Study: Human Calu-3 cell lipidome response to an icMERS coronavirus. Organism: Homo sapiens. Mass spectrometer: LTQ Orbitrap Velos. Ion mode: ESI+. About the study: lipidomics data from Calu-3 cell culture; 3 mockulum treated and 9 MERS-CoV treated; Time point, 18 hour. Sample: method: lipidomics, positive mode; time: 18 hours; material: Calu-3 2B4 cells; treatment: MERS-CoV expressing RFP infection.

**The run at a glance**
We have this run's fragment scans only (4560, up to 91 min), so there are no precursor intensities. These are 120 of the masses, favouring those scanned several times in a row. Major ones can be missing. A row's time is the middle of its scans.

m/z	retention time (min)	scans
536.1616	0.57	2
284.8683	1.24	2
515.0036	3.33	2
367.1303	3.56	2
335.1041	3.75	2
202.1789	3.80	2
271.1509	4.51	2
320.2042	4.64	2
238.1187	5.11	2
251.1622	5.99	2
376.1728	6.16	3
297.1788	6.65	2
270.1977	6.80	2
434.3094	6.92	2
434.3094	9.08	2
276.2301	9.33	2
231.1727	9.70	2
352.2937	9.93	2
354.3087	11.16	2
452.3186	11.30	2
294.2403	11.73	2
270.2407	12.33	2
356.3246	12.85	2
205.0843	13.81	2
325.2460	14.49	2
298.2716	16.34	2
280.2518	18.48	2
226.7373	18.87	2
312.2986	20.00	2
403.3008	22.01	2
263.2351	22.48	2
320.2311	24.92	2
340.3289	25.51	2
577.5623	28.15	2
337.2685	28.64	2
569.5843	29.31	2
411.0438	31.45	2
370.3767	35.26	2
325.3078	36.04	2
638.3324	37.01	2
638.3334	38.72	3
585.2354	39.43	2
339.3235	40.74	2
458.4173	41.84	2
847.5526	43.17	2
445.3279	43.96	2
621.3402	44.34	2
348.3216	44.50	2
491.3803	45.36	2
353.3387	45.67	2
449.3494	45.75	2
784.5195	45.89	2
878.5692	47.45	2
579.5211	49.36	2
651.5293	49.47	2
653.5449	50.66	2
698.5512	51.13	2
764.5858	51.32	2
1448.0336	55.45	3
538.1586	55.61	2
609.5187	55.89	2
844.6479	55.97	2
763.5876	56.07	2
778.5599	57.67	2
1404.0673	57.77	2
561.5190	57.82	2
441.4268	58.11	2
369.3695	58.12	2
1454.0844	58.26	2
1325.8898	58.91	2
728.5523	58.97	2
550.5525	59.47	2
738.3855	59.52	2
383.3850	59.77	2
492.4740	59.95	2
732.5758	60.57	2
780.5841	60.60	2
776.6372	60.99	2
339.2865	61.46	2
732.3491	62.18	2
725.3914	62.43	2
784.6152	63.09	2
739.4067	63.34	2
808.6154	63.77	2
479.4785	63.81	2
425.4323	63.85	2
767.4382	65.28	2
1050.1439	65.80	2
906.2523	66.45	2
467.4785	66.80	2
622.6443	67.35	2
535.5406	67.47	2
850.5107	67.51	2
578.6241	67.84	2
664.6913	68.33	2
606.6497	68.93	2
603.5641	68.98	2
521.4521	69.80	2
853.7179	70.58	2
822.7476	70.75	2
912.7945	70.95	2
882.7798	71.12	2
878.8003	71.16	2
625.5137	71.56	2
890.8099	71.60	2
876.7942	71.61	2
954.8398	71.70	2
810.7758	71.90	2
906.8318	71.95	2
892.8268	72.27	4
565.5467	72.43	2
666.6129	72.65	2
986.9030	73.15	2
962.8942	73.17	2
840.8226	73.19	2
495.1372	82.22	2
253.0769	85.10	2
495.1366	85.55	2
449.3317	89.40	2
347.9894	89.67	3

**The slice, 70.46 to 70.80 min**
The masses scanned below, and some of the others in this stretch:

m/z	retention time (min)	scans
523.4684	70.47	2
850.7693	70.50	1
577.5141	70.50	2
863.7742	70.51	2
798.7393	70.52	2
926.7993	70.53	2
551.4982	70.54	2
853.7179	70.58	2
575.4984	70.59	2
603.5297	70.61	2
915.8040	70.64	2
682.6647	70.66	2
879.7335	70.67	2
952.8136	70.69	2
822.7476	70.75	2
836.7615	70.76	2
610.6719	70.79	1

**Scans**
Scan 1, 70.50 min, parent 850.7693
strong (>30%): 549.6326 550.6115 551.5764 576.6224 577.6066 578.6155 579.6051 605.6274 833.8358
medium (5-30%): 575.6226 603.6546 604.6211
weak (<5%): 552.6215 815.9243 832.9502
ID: Best ion formula, uncertain: C53H102NO6+. The selected precursor is its M+2 isotope peak.

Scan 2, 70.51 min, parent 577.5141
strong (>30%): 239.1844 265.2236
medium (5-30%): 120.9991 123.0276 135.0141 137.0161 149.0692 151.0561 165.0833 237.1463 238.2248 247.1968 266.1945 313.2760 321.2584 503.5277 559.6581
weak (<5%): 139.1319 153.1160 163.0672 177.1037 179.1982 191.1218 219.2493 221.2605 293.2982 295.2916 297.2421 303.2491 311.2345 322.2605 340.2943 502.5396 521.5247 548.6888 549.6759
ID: Best ion formula, uncertain: C37H69O4+. A better scan would help confirm this.

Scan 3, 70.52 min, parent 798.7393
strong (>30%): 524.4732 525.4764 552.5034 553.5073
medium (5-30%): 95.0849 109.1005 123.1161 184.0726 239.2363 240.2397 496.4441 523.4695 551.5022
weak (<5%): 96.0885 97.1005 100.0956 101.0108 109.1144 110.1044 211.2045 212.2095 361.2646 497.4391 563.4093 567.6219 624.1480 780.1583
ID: Best ion formula, uncertain: C49H98NO6+. The selected precursor is its M+2 isotope peak.

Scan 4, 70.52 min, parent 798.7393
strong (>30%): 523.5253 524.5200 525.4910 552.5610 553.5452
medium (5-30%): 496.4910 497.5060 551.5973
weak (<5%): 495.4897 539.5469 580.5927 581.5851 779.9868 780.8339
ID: Best ion formula, uncertain: C49H98NO6+. The selected precursor is its M+2 isotope peak.

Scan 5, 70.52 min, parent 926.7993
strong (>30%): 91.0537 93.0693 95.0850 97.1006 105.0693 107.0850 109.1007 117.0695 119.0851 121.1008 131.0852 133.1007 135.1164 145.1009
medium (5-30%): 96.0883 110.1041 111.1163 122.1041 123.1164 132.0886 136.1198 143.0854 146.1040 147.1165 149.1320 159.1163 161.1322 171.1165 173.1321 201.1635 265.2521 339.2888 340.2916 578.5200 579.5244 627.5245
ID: Best ion formula, uncertain: C59H106NO6+.

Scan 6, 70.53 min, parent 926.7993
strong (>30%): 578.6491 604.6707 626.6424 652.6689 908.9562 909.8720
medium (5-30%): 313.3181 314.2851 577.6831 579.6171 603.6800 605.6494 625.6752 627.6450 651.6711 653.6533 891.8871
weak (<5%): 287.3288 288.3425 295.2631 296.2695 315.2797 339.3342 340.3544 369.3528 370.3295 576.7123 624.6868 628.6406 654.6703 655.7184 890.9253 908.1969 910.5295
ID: Best ion formula, uncertain: C59H106NO6+. The selected precursor is its M+2 isotope peak.

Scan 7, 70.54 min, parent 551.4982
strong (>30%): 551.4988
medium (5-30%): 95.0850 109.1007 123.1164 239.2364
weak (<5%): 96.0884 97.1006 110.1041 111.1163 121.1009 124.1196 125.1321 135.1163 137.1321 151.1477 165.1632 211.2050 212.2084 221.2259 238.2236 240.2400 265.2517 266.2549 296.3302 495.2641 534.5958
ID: Ion formula C35H67O4+; adduct and structure open. (p = 1.00)

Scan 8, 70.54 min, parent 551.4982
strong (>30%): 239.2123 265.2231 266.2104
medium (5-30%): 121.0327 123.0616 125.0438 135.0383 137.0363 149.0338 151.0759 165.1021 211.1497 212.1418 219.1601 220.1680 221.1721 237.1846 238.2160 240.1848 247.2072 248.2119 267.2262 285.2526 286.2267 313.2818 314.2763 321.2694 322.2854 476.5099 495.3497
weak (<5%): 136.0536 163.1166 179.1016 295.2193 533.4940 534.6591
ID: Ion formula C35H67O4+; adduct and structure open. A better scan would help confirm this.

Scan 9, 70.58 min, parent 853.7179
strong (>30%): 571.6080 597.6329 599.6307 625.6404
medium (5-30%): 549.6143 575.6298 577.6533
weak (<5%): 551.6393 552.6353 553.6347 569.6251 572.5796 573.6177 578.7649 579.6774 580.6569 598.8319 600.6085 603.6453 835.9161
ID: Ion formula C53H98NaO6+; adduct and structure open. A better scan would help confirm this.

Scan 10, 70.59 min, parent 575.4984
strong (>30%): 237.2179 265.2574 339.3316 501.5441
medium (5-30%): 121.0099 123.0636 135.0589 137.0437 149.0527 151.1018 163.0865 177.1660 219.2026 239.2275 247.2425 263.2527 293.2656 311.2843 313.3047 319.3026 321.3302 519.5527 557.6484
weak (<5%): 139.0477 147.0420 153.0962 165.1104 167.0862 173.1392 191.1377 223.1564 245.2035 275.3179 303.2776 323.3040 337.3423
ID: Best ion formula, uncertain: C37H67O4+. A better scan would help confirm this. Some main peaks are unassigned, so the spectrum may be mixed.

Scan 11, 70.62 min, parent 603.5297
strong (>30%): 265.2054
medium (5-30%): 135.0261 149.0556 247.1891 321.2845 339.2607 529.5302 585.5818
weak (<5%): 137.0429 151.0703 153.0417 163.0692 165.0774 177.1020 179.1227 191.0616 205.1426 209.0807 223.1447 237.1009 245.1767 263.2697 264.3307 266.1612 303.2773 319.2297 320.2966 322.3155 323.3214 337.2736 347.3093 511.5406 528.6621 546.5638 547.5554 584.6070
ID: Best ion formula, uncertain: C39H71O4+.

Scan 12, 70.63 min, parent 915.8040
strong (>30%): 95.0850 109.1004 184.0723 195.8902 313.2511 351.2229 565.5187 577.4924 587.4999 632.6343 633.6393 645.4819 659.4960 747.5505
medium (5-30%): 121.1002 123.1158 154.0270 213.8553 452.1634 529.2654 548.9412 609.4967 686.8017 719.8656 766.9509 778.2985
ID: By mass alone: 123.1158 C9H15+, 121.1002 C9H13+, 109.1004 C8H13+, 95.0850 C7H11+.

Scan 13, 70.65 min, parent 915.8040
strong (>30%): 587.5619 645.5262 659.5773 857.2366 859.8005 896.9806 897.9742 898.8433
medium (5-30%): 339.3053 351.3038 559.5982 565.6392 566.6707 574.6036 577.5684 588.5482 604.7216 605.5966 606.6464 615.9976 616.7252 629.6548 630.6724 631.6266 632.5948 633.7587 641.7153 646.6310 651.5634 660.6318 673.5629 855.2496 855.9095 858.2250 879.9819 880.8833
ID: Best ion formula, uncertain: C57H107N2O6+. Another ion of the same compound would help confirm this.

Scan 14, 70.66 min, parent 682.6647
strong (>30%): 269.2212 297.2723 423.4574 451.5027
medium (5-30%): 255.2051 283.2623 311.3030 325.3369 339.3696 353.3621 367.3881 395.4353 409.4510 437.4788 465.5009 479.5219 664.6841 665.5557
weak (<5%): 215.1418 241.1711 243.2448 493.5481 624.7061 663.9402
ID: Best ion formula, uncertain: C43H88NO4+. A better scan would help confirm this.

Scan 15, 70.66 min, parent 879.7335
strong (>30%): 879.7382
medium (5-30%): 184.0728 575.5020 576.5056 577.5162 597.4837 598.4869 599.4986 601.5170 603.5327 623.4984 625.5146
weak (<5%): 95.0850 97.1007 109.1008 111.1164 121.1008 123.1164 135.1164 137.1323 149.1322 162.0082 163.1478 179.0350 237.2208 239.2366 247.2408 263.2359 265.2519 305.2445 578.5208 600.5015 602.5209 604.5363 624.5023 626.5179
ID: By mass alone: 135.1164 C10H15+, 123.1164 C9H15+, 121.1008 C9H13+, 109.1008 C8H13+, 95.0850 C7H11+. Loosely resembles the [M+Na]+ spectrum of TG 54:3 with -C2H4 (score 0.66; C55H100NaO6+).

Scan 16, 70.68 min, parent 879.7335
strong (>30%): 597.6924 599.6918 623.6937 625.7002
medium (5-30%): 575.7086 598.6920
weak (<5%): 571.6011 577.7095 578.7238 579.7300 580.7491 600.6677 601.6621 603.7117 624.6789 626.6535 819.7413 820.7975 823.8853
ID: Ion formula C55H100NaO6+; adduct and structure open. A better scan would help confirm this.

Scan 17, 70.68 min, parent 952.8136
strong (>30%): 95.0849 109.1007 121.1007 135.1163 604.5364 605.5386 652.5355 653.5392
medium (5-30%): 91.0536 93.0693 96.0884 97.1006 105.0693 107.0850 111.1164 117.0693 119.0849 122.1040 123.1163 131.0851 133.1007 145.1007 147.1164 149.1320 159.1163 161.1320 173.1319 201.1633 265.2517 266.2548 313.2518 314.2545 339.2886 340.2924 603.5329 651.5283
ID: Ion formula C61H108NO6+; adduct and structure open. (p = 0.91) Likely class: Glycerolipids. The selected precursor is its M+2 isotope peak.

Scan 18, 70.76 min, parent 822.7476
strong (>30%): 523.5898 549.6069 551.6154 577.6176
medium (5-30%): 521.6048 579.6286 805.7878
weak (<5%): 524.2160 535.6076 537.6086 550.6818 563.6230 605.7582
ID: Ion formula C51H100NO6+; adduct and structure open. A better scan would help confirm this.

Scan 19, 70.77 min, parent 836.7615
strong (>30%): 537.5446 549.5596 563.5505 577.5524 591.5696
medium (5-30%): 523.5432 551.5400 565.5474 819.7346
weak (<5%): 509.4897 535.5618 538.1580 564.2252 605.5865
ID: Ion formula C52H102NO6+; adduct and structure open. (p = 0.98) Likely class: Glycerolipids. A better scan would help confirm this.

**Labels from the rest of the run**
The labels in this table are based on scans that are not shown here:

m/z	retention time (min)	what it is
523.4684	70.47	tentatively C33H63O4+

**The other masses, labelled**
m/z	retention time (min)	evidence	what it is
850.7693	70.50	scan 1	perhaps an isotope peak of C53H102NO6+
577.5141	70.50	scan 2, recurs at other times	tentatively C37H69O4+ (perhaps background, or a peak's tail)
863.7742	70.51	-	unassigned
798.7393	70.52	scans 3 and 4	perhaps an isotope peak of C49H98NO6+
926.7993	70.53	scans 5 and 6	perhaps an isotope peak of C59H106NO6+
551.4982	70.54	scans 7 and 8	C35H67O4+
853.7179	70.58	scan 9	probably C53H98NaO6+
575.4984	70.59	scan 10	tentatively C37H67O4+ (the spectrum may be mixed)
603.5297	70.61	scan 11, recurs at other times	tentatively C39H71O4+ (perhaps background, or a peak's tail)
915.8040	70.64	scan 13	tentatively C57H107N2O6+
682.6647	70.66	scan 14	tentatively C43H88NO4+
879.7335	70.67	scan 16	probably C55H100NaO6+
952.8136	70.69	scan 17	perhaps an isotope peak of C61H108NO6+
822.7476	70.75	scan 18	probably C51H100NO6+
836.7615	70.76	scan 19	probably C52H102NO6+
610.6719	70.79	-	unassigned